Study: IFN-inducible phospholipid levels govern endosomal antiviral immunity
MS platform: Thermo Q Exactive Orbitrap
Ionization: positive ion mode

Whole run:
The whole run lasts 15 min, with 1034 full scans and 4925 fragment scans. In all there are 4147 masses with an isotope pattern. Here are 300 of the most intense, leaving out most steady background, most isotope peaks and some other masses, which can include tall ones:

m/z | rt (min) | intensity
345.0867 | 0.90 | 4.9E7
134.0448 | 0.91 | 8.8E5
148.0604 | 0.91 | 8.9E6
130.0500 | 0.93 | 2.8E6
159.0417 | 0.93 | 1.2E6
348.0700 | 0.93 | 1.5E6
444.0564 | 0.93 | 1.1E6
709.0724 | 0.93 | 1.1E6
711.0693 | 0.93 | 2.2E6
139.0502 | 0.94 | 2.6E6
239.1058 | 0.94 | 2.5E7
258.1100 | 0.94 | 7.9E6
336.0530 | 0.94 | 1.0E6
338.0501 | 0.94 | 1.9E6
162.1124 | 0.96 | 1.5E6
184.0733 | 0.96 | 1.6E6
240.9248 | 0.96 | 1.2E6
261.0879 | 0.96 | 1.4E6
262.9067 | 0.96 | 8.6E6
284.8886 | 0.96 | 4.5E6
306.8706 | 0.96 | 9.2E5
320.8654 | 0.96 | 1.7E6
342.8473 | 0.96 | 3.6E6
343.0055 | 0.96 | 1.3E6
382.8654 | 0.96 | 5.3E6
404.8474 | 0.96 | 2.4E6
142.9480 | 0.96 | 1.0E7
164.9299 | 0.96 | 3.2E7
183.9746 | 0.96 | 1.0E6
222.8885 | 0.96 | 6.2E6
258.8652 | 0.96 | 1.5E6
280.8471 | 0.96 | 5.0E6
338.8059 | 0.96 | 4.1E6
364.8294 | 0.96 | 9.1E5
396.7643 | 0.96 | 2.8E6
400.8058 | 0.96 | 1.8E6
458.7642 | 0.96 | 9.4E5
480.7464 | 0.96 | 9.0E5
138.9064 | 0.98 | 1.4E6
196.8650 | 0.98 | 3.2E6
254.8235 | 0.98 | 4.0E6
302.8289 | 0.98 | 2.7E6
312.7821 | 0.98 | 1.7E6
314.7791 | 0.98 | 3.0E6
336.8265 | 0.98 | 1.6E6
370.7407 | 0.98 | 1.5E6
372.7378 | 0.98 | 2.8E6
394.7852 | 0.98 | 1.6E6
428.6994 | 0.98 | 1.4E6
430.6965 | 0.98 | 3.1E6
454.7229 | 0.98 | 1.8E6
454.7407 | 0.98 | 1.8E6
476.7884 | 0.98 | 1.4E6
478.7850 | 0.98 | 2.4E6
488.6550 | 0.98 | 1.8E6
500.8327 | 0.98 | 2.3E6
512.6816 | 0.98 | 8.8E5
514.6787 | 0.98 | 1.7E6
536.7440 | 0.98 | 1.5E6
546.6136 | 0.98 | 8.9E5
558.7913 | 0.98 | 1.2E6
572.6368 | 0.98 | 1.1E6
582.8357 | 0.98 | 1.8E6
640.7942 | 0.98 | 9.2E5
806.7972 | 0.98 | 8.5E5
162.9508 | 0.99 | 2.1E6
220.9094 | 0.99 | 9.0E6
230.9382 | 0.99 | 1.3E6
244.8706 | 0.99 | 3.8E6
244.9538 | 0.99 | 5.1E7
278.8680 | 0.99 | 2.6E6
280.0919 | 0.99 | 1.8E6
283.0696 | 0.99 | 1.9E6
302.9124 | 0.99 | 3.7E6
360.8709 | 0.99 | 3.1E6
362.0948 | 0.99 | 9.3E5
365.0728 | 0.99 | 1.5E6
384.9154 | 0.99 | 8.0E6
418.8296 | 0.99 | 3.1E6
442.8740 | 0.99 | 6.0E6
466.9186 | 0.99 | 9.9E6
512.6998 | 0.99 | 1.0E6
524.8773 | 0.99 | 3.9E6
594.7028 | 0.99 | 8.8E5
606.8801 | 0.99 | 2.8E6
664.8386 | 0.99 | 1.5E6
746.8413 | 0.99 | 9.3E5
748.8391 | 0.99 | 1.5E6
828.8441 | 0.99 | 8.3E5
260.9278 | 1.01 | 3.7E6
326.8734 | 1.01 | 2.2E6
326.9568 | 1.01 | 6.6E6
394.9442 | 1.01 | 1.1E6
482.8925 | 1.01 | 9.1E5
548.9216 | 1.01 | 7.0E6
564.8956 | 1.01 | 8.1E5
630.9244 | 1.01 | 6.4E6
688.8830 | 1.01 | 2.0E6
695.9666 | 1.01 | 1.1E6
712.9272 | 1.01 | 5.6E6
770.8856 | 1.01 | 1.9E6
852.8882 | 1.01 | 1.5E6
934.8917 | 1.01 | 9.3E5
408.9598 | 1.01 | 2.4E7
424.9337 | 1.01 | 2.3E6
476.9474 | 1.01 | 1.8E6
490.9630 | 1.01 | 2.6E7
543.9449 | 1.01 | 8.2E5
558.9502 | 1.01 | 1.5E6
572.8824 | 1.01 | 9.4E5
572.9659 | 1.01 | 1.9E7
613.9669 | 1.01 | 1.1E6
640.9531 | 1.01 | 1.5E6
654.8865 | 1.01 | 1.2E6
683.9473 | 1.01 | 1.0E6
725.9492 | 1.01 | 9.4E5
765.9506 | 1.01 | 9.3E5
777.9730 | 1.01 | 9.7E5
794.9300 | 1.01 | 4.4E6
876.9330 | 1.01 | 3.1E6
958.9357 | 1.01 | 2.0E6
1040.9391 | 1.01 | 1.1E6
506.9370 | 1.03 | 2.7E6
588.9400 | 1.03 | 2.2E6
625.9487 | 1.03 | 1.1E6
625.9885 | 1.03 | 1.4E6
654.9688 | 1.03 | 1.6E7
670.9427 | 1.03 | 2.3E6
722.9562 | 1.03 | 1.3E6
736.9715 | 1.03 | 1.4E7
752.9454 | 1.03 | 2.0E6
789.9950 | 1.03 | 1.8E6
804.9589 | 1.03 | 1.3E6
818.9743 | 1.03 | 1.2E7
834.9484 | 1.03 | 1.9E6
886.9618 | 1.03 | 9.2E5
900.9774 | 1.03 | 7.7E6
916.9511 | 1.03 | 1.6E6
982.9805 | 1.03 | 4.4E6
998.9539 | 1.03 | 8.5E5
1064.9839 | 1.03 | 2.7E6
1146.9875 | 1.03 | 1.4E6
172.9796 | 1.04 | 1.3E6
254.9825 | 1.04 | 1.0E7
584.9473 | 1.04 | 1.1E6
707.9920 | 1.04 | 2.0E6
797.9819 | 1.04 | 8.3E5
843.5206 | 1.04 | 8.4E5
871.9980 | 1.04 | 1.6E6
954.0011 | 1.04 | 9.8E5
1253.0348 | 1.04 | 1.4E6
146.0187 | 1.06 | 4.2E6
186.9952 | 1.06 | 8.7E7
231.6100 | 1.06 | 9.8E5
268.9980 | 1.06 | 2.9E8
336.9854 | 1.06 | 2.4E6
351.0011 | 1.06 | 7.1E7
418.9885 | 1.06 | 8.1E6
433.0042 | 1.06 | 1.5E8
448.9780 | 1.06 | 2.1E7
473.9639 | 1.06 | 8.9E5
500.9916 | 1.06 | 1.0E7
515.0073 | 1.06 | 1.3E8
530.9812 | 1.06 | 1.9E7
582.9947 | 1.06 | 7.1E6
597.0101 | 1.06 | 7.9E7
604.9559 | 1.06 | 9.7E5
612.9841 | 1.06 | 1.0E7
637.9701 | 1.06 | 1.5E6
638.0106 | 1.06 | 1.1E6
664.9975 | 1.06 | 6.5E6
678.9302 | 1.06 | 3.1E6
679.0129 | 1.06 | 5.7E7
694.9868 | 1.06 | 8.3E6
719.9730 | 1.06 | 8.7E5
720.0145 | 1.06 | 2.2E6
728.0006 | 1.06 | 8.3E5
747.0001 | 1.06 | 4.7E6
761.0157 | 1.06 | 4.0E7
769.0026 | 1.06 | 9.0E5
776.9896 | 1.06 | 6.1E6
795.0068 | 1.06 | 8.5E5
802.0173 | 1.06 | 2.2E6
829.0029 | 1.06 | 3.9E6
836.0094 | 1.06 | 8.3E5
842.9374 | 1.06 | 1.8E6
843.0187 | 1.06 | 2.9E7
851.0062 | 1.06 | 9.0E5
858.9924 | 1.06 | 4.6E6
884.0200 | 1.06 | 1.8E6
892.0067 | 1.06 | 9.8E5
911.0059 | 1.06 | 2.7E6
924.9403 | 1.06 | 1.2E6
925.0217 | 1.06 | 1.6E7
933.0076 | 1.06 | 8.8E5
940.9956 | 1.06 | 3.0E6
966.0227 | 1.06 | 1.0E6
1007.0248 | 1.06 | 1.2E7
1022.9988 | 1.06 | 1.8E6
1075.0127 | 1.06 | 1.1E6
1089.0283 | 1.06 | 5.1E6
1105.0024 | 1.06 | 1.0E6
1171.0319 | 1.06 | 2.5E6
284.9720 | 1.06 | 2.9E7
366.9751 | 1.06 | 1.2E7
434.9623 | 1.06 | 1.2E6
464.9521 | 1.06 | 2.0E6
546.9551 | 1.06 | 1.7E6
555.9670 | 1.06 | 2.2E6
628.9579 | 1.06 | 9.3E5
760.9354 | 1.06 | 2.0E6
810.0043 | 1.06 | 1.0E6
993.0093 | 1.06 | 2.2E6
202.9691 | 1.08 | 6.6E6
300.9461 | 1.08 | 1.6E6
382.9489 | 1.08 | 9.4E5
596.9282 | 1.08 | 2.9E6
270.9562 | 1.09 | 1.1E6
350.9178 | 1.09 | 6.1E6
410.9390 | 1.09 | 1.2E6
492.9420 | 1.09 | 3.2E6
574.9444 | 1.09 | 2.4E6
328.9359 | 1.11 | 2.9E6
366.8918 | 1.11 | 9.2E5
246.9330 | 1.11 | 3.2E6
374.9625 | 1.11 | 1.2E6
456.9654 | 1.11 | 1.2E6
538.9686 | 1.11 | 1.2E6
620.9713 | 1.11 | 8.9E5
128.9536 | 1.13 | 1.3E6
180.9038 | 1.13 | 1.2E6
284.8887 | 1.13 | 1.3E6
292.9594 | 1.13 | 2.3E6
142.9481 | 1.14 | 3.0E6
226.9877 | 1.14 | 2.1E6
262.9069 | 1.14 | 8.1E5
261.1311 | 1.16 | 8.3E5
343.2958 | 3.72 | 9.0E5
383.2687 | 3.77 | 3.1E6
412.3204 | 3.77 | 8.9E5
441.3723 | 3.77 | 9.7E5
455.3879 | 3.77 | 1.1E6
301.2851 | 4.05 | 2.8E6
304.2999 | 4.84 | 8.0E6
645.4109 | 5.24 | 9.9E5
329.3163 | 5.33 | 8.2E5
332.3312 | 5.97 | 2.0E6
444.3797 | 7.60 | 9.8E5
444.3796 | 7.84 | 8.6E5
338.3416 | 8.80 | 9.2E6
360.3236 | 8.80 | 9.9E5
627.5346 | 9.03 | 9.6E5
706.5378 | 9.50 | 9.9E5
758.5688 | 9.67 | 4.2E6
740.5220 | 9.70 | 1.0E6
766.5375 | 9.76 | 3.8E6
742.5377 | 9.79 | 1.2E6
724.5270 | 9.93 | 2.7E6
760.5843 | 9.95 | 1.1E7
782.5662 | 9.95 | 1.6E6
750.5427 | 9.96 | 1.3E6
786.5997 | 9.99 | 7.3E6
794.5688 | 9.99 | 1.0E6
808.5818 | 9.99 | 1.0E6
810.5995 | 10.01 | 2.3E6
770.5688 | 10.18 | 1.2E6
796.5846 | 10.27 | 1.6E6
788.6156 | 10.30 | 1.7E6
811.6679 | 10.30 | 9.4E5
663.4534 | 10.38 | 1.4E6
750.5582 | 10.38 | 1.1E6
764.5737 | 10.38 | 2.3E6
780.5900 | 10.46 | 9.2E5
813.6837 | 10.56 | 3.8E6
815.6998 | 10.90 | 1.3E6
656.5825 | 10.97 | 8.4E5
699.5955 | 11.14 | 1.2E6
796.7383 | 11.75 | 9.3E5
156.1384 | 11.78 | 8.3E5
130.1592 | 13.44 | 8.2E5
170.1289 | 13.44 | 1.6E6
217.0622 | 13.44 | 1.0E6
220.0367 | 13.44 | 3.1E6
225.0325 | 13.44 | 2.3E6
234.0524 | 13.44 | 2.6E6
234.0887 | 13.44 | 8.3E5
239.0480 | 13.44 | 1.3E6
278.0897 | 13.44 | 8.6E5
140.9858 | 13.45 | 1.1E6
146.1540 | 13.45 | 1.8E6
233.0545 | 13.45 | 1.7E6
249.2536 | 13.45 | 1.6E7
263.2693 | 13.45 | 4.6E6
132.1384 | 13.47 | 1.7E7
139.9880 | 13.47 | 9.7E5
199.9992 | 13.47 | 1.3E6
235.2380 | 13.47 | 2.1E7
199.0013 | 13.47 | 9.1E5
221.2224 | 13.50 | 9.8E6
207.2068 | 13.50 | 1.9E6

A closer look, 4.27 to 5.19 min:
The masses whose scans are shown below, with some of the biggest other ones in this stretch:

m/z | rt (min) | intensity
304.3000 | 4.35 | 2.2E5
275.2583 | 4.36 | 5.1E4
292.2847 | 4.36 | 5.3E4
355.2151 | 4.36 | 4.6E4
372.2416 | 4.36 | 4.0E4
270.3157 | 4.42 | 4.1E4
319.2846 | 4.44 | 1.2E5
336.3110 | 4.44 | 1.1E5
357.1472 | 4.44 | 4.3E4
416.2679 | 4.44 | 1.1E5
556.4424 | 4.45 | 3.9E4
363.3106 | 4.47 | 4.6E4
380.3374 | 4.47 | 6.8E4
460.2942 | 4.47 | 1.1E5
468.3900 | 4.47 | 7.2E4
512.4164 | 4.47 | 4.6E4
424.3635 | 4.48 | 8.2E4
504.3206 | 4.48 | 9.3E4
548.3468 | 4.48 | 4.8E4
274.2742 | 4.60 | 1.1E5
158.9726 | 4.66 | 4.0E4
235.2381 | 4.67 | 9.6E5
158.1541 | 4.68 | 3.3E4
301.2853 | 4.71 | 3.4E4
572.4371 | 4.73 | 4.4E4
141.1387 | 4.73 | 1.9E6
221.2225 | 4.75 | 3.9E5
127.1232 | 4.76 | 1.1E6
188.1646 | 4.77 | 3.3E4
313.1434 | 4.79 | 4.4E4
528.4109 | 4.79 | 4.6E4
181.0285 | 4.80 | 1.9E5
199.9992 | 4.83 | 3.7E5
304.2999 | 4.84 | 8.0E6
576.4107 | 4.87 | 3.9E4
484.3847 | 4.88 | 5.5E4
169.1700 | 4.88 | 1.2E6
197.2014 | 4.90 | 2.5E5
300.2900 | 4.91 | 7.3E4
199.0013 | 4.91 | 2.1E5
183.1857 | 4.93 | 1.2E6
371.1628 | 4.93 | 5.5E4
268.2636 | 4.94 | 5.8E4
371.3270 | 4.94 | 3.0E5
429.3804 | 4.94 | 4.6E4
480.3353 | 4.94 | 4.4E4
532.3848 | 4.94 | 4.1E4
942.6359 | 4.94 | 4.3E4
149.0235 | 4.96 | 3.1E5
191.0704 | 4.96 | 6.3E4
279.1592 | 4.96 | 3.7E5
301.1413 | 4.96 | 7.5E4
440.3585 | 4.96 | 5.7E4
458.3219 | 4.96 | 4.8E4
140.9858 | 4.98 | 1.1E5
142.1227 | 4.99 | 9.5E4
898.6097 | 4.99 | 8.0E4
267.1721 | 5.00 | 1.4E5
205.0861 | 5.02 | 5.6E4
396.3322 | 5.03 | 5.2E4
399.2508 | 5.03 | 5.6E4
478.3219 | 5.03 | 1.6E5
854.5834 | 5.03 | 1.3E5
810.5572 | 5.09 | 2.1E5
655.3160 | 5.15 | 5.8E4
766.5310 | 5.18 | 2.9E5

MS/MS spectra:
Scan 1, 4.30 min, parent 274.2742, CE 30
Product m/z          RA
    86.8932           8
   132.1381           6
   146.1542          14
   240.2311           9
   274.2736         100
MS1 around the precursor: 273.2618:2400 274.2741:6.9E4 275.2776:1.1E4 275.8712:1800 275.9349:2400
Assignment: Ion formula C16H36NO2+; adduct and structure open. (p = 0.95).
Annotated peaks:
  132.1381 = C7H18NO+
  146.1542 = C8H20NO+
  274.2736 = C16H36NO2+ (precursor)

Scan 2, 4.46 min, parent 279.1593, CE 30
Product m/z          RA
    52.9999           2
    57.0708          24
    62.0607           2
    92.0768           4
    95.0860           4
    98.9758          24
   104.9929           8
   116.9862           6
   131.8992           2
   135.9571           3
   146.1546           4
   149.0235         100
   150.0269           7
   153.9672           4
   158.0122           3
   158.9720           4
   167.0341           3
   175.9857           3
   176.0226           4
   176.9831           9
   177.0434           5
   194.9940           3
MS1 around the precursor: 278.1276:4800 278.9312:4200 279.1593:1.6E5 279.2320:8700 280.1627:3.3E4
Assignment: [M+H]+ of C16H22O4; best candidate, uncertain: MEHP, CCCCC(CC)COC(=O)c1ccccc1C(=O)O. (p = 0.54). Class: Benzene and substituted derivatives.
Structure candidates for C16H22O4 [M+H]+, most likely first:
  MEHP, CCCCC(CC)COC(=O)c1ccccc1C(=O)O 54%
  Dibutyl phthalate, CCCCOC(=O)c1ccccc1C(=O)OCCCC 8%
  Octyl hydrogen phthalate, CCCCCCCCOC(=O)c1ccccc1C(=O)O 6%
  Diisobutyl phthalate, CC(C)COC(=O)c1ccccc1C(=O)OCC(C)C 4%
  other 28%
Annotated peaks:
  57.0708 = C4H9+
  95.0860 = C7H11+
  149.0235 = C8H5O3+

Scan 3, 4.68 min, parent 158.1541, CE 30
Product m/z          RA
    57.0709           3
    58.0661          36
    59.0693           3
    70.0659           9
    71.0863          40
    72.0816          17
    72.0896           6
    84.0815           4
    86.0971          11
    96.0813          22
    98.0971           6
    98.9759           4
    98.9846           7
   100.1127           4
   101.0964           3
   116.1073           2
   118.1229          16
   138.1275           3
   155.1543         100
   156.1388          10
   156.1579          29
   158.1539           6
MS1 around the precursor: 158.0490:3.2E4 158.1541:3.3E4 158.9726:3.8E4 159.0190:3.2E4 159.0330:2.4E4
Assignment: Likely formula C9H19NO ([M+H]+, ion C9H20NO+). (p = 0.76) The spectrum may be mixed.
Annotated peaks:
  58.0661 = C3H8N+
  70.0659 = C4H8N+ loss of C5H12O
  71.0863 = C5H11+ loss of C4H9NO
  72.0816 = C4H10N+ loss of C5H10O
  86.0971 = C5H12N+ loss of C4H8O
  96.0813 = C6H10N+
  98.0971 = C6H12N+ loss of C3H8O
  118.1229 = C6H16NO+ loss of C3H4
  158.1539 = C9H20NO+ (precursor)

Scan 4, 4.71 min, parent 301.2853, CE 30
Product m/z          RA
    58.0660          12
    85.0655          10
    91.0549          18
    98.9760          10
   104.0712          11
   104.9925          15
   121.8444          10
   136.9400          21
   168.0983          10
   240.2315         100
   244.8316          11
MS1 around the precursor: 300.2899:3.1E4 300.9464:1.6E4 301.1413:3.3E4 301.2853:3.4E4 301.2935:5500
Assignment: Ion formula C17H37N2O2+; adduct and structure open. A better scan would help confirm this. The spectrum may be mixed.

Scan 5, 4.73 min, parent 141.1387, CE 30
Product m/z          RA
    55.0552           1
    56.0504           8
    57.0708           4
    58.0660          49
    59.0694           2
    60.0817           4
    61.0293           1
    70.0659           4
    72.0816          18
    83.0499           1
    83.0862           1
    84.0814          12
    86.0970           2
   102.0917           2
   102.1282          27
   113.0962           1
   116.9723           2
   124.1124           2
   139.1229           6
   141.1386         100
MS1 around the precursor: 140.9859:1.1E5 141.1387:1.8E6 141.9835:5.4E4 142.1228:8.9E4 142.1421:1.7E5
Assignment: Likely formula C8H16N2 ([M+H]+, ion C8H17N2+). (p = 0.72).
Annotated peaks:
  56.0504 = C3H6N+ loss of C5H11N
  57.0708 = C4H9+ loss of C4H8N2
  58.0660 = C3H8N+ loss of C5H9N
  60.0817 = C3H10N+ loss of C5H7N
  70.0659 = C4H8N+ loss of C4H9N
  72.0816 = C4H10N+ loss of C4H7N
  84.0814 = C5H10N+ loss of C3H7N
  86.0970 = C5H12N+ loss of C3H5N
  102.1282 = C6H16N+ loss of C2HN
  141.1386 = C8H17N2+ (precursor)

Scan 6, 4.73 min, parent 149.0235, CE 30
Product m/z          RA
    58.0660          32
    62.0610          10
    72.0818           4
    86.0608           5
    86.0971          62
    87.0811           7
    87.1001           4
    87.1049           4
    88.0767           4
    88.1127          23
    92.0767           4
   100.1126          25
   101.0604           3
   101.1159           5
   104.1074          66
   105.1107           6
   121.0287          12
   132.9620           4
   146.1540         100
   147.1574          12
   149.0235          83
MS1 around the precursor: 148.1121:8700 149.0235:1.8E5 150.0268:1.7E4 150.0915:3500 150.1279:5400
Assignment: This mass peaks at the same time as that of scan 2, which has this ion among its fragments, so it may be a piece broken off in the ion source. Going by this scan only: Losses from the precursor: CO to 121.0287. No confident formula. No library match.

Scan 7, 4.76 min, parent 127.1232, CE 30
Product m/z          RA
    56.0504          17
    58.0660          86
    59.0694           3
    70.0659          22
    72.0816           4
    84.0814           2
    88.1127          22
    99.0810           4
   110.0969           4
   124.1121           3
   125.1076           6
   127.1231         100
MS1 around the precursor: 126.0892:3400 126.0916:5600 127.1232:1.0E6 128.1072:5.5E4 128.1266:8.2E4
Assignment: Likely formula C7H14N2 ([M+H]+, ion C7H15N2+). (p = 0.71).
Annotated peaks:
  56.0504 = C3H6N+ loss of C4H9N
  58.0660 = C3H8N+ loss of C4H7N
  70.0659 = C4H8N+ loss of C3H7N
  72.0816 = C4H10N+ loss of C3H5N
  88.1127 = C5H14N+ loss of C2HN
  110.0969 = C7H12N+ loss of NH3
  127.1231 = C7H15N2+ (precursor)

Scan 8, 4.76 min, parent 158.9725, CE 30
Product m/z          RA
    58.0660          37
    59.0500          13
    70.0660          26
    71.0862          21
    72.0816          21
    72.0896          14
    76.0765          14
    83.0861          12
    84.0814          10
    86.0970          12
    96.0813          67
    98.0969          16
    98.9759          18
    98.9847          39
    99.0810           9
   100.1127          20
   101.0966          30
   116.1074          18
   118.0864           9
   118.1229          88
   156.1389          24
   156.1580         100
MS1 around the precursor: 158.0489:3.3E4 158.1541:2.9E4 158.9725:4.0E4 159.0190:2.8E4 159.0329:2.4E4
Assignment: No confident formula. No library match. The spectrum may be mixed.

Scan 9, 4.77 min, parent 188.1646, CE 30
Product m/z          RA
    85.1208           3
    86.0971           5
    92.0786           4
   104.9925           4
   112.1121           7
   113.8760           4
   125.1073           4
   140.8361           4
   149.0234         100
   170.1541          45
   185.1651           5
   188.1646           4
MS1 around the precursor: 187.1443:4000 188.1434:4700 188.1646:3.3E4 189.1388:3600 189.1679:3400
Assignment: Ion formula C10H22NO2+; adduct and structure open. Some main peaks are unassigned, so the spectrum may be mixed.

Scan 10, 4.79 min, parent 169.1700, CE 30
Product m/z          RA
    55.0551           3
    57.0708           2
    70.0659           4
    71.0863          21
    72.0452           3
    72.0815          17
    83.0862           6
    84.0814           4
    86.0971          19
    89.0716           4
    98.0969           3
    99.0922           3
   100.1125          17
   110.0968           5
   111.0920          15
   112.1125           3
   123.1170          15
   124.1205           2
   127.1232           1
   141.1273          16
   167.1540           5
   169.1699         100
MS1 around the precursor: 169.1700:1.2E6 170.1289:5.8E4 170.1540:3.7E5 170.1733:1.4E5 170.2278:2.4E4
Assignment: Ion formula probably C10H21N2+. (p = 0.56).
Annotated peaks:
  55.0551 = C4H7+
  57.0708 = C4H9+
  70.0659 = C4H8N+ loss of C6H13N
  71.0863 = C5H11+ loss of C5H10N2
  72.0815 = C4H10N+ loss of C6H11N
  83.0862 = C6H11+ loss of C4H10N2
  84.0814 = C5H10N+ loss of C5H11N
  86.0971 = C5H12N+ loss of C5H9N
  98.0969 = C6H12N+ loss of C4H9N
  99.0922 = C5H11N2+ loss of C5H10
  100.1125 = C6H14N+ loss of C4H7N
  110.0968 = C7H12N+ loss of C3H9N
  111.0920 = C6H11N2+ loss of C4H10
  112.1125 = C7H14N+ loss of C3H7N
  123.1170 = C9H15+ loss of CH6N2
  127.1232 = C7H15N2+ loss of C3H6
  169.1699 = C10H21N2+ (precursor)

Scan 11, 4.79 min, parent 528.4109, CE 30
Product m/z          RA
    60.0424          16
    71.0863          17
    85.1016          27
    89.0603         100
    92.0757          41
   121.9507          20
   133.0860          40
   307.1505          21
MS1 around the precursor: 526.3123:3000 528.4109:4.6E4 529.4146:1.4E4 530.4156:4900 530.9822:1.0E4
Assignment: Likely formula C26H54O9 ([M+NH4]+, ion C26H58NO9+). (p = 0.93). Class: Organooxygen compounds.
Structure candidates for C26H54O9 [M+NH4]+, most likely first:
  CCCCCCCCCCOCCOCCOCCOCCOCCOCCOCCOCCO 51%
  other 49%
Annotated peaks:
  71.0863 = C5H11+
  85.1016 = C6H13+
  89.0603 = C4H9O2+
  133.0860 = C6H13O3+

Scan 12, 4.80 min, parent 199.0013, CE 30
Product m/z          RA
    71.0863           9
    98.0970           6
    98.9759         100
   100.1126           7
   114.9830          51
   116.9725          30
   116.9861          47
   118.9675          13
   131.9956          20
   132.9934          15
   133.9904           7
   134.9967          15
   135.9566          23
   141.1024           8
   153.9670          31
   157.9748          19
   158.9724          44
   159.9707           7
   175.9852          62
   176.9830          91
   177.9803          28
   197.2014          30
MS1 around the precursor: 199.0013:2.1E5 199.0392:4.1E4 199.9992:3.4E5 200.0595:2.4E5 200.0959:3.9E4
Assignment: Likely inorganic or metal-containing ion. (p = 0.80)

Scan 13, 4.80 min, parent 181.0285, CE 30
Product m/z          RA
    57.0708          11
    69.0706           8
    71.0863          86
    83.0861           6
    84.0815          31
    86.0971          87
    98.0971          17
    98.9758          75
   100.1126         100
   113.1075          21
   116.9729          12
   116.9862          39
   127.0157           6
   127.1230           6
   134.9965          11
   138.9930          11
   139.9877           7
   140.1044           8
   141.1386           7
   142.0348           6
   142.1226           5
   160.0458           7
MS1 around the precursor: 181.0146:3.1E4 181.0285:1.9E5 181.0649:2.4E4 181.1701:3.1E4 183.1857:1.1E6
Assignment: No confident formula. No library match.

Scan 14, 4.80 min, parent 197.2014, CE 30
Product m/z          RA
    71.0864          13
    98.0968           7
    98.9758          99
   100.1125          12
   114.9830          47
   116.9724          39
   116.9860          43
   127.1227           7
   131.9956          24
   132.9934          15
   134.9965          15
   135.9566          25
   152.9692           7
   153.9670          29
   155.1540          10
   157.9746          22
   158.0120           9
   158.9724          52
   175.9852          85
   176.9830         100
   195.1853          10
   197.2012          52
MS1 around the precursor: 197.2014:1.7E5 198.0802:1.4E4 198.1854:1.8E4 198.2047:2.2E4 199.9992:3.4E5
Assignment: Ion formula probably C12H25N2+. The call may need more than this one scan. Some main peaks are unassigned, so the spectrum may be mixed.

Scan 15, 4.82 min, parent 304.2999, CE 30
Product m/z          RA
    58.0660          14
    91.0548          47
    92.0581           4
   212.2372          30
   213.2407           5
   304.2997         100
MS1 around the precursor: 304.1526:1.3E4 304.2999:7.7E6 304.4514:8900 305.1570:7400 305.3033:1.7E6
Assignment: Benzododecinium, CCCCCCCCCCCC[N+](C)(C)Cc1ccccc1 or a close isomer (C21H38N, [M]+). (p = 0.96). Class: Benzene and substituted derivatives.
Annotated peaks:
  58.0660 = C3H8N+
  91.0548 = C7H7+
  212.2372 = C14H30N+ loss of C7H8
  304.2997 = C21H38N+ (precursor)

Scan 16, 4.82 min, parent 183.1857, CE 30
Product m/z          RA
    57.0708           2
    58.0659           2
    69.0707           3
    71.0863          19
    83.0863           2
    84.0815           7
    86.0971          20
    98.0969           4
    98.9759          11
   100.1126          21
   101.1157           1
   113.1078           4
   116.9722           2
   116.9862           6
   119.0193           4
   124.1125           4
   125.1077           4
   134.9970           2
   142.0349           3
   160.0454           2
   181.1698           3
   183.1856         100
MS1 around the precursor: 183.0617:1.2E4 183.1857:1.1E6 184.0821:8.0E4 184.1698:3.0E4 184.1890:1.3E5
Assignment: Likely formula C11H22N2 ([M+H]+, ion C11H23N2+). (p = 0.82).
Annotated peaks:
  57.0708 = C4H9+
  58.0659 = C3H8N+
  69.0707 = C5H9+
  71.0863 = C5H11+
  83.0863 = C6H11+
  84.0815 = C5H10N+ loss of C6H13N
  86.0971 = C5H12N+ loss of C6H11N
  98.0969 = C6H12N+ loss of C5H11N
  100.1126 = C6H14N+ loss of C5H9N
  113.1078 = C6H13N2+ loss of C5H10
  124.1125 = C8H14N+ loss of C3H9N
  125.1077 = C7H13N2+ loss of C4H10
  183.1856 = C11H23N2+ (precursor)

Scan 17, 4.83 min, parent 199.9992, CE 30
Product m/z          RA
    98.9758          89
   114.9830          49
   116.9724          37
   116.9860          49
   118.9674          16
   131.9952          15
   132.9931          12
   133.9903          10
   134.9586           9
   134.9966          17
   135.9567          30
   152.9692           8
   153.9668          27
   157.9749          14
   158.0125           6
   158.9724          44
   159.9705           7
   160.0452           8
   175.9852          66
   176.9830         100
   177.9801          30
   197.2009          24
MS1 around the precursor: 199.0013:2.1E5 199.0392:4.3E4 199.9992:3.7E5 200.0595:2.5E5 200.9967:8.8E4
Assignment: Likely inorganic or metal-containing ion. (p = 0.80)

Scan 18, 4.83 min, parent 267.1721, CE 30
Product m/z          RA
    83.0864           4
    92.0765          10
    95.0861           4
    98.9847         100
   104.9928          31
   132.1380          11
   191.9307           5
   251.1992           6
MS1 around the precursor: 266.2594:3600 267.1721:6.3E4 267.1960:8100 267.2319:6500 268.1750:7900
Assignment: [M+H]+ of C12H27O4P; best candidate, uncertain: Tributyl phosphate, CCCCOP(=O)(OCCCC)OCCCC. (p = 0.64). Class: Organic phosphoric acids and derivatives.
Structure candidates for C12H27O4P [M+H]+, most likely first:
  Tributyl phosphate, CCCCOP(=O)(OCCCC)OCCCC 64%
  Triisobutyl phosphate, CC(C)COP(=O)(OCC(C)C)OCC(C)C 6%
  other 30%
Annotated peaks:
  83.0864 = C6H11+
  95.0861 = C7H11+
  98.9847 = H4O4P+

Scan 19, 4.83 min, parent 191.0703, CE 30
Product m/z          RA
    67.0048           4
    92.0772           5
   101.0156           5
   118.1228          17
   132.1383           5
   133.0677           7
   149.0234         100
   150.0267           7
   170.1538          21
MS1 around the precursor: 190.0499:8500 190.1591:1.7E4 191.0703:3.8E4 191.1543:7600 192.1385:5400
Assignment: Losses from the precursor: C3H6 to 149.0234. No confident formula. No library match.

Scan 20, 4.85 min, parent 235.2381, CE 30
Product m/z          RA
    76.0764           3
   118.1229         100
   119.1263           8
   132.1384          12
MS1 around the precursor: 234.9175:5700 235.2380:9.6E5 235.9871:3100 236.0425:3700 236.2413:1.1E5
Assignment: The ion at 118.1229 would be the monomer if this is a proton-bound dimer. Small ions: 132.1384 C7H18NO+, 118.1229 C6H16NO+. No confident formula. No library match.

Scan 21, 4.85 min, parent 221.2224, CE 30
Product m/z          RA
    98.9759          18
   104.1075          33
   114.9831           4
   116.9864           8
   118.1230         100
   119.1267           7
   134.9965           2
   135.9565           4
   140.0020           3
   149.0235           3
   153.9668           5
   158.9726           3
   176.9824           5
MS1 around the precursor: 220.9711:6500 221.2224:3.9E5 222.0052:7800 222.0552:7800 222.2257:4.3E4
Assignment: Small ions: 118.1230 C6H16NO+, 104.1075 C5H14NO+. Often a marker: 104.1075 (choline); isomers are possible. No confident formula. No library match.

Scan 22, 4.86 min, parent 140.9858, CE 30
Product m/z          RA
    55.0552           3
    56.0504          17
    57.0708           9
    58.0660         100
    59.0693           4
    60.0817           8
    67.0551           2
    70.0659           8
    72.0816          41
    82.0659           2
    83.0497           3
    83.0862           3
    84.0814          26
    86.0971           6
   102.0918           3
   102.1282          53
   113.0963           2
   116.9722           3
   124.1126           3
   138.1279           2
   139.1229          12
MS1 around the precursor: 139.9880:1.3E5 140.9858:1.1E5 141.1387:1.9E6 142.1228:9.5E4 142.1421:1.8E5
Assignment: No confident formula. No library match. The spectrum may be mixed.

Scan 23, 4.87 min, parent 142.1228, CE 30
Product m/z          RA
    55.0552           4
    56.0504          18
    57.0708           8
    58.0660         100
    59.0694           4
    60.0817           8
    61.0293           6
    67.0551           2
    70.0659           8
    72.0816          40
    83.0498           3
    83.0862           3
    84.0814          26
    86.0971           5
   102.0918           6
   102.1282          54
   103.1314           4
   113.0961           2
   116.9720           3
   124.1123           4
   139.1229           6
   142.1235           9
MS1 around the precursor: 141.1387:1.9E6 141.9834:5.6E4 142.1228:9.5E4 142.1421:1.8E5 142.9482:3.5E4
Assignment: Likely formula C8H15NO ([M+H]+, ion C8H16NO+). (p = 0.80) The spectrum may be mixed.
Annotated peaks:
  56.0504 = C3H6N+ loss of C5H10O
  57.0708 = C4H9+ loss of C4H7NO
  58.0660 = C3H8N+ loss of C5H8O
  60.0817 = C3H10N+ loss of C5H6O
  70.0659 = C4H8N+ loss of C4H8O
  72.0816 = C4H10N+ loss of C4H6O
  84.0814 = C5H10N+ loss of C3H6O
  86.0971 = C5H12N+ loss of C3H4O
  102.0918 = C5H12NO+ loss of C3H4
  142.1235 = C8H16NO+ (precursor)

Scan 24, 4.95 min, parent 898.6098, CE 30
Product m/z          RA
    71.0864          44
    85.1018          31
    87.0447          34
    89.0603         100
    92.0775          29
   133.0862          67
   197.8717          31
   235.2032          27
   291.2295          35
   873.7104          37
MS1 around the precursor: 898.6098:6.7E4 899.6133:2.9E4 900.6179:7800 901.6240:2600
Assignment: [M+NH4]+ of C45H84O16; best candidate, uncertain: CCCCCCCCCc1ccc(OCCOCCOCCOCCOCCOCCOCCOCCOCCOCCOCCOCCOCCOCCOCCO)cc1. A better scan would help confirm this. (p = 0.52).
Structure candidates for C45H84O16 [M+NH4]+, most likely first:
  CCCCCCCCCc1ccc(OCCOCCOCCOCCOCCOCCOCCOCCOCCOCCOCCOCCOCCOCCOCCO)cc1 52%
  other 48%
Annotated peaks:
  71.0864 = C5H11+
  85.1018 = C6H13+
  87.0447 = C4H7O2+
  89.0603 = C4H9O2+
  133.0862 = C6H13O3+

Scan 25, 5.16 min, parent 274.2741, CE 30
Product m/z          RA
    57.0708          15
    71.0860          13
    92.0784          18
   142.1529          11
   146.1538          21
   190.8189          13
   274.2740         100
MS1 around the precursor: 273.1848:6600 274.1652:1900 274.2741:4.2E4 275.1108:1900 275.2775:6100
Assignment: Ion formula C16H36NO2+; adduct and structure open. (p = 0.97). Class: Fatty Acyls.
Annotated peaks:
  57.0708 = C4H9+
  71.0860 = C5H11+
  274.2740 = C16H36NO2+ (precursor)

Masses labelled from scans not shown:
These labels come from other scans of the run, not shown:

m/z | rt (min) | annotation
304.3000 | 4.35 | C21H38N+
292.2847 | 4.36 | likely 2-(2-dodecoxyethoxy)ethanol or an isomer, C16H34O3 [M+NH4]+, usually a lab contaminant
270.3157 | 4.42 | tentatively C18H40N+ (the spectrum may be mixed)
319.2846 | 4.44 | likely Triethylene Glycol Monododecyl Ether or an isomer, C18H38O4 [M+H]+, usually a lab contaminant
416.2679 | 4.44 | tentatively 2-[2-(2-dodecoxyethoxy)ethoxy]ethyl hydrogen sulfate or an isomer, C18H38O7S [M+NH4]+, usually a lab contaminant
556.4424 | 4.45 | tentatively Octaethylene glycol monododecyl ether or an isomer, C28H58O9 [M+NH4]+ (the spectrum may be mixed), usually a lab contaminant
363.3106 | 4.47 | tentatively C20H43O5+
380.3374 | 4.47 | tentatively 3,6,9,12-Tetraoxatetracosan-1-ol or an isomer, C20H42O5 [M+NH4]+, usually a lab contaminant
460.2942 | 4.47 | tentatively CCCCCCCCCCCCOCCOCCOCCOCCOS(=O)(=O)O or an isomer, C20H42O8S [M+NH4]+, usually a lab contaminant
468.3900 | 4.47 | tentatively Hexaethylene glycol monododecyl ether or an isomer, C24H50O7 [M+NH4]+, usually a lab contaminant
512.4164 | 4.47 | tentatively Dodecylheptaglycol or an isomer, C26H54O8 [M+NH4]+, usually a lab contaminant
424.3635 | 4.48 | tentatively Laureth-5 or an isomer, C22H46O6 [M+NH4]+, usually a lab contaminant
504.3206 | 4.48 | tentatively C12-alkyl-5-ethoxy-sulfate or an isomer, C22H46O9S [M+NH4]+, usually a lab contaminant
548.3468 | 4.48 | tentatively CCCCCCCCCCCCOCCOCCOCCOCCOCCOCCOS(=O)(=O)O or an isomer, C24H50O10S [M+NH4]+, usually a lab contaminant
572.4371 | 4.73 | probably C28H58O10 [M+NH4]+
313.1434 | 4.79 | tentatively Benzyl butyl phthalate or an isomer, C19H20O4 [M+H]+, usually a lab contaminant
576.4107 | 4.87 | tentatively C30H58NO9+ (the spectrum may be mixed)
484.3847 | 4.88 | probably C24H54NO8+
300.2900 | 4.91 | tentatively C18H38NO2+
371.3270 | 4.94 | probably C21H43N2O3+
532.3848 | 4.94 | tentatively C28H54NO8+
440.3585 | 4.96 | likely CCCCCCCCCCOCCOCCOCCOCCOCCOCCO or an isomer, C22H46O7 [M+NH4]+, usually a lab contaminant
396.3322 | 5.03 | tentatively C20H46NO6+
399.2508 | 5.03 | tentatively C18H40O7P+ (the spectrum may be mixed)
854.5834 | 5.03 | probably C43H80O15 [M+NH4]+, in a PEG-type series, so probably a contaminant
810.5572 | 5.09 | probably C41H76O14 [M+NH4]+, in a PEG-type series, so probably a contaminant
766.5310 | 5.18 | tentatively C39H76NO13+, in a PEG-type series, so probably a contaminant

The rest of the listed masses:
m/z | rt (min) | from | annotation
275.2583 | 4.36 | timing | probably [M+H]+ of the molecule that gives 292.2847 (likely 2-(2-dodecoxyethoxy)ethanol or an isomer), usually a lab contaminant
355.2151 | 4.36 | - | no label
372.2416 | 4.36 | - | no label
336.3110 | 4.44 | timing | probably [M+NH4]+ of the molecule that gives 319.2846 (likely Triethylene Glycol Monododecyl Ether or an isomer), usually a lab contaminant
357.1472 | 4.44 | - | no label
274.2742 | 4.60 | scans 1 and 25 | C16H36NO2+
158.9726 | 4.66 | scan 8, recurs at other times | no label (perhaps background, or a peak's tail)
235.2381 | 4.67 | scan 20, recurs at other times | no label (perhaps background, or a peak's tail)
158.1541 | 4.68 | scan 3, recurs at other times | probably C9H19NO [M+H]+ (the spectrum may be mixed) (perhaps background, or a peak's tail)
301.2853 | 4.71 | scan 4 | probably C17H37N2O2+ (the spectrum may be mixed)
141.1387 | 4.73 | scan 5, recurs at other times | probably C8H16N2 [M+H]+ (perhaps background, or a peak's tail)
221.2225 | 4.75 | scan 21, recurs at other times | no label (perhaps background, or a peak's tail)
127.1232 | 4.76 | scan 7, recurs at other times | probably C7H14N2 [M+H]+ (perhaps background, or a peak's tail)
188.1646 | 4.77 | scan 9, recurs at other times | probably C10H22NO2+ (the spectrum may be mixed) (perhaps background, or a peak's tail)
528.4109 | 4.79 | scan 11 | probably C26H54O9 [M+NH4]+
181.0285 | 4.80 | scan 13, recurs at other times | no label (perhaps background, or a peak's tail)
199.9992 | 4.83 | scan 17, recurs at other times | probably an inorganic or metal-containing ion (perhaps background, or a peak's tail)
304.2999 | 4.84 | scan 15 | Benzododecinium or an isomer, C21H38N [M]+, usually a lab contaminant
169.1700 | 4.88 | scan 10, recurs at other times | tentatively C10H21N2+ (perhaps background, or a peak's tail)
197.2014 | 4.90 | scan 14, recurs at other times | tentatively C12H25N2+ (the spectrum may be mixed) (perhaps background, or a peak's tail)
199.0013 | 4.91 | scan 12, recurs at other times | probably an inorganic or metal-containing ion (perhaps background, or a peak's tail)
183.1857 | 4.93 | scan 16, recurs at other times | probably C11H22N2 [M+H]+ (perhaps background, or a peak's tail)
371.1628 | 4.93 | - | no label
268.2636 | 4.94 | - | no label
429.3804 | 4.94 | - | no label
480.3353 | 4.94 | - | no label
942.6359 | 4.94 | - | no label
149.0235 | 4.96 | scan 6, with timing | probably an in-source fragment of the molecule that gives 279.1592 (tentatively MEHP), usually a lab contaminant
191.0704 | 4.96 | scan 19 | no label
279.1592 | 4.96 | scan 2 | tentatively MEHP, C16H22O4 [M+H]+, usually a lab contaminant
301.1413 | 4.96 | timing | probably [M+Na]+ of the molecule that gives 279.1592 (tentatively MEHP), usually a lab contaminant
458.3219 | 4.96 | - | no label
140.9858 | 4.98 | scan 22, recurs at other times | no label (perhaps background, or a peak's tail)
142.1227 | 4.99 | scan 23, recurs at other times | probably C8H15NO [M+H]+ (the spectrum may be mixed) (perhaps background, or a peak's tail)
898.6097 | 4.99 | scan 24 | tentatively CCCCCCCCCc1ccc(OCCOCCOCCOCCOCCOCCOCCOCCOCCOCCOCCOCCOCCOCCOCCO)cc1, C45H84O16 [M+NH4]+, usually a lab contaminant
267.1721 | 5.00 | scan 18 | tentatively Tributyl phosphate, C12H27O4P [M+H]+, usually a lab contaminant
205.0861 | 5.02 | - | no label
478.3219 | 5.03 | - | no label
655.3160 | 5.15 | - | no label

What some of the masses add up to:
- At 4.36 min, 2 masses probably come from one molecule, likely 2-(2-dodecoxyethoxy)ethanol or an isomer (C16H34O3), usually a lab contaminant: 292.2847 [M+NH4]+ and 275.2583 [M+H]+.
- At 4.44 min, 2 masses probably come from one molecule, likely Triethylene Glycol Monododecyl Ether or an isomer (C18H38O4), usually a lab contaminant: 319.2846 [M+H]+ and 336.3110 [M+NH4]+.
- At 4.96 min, 3 masses probably come from one molecule, tentatively MEHP (C16H22O4), usually a lab contaminant: 279.1592 [M+H]+, 301.1413 [M+Na]+ and 149.0235 fragment.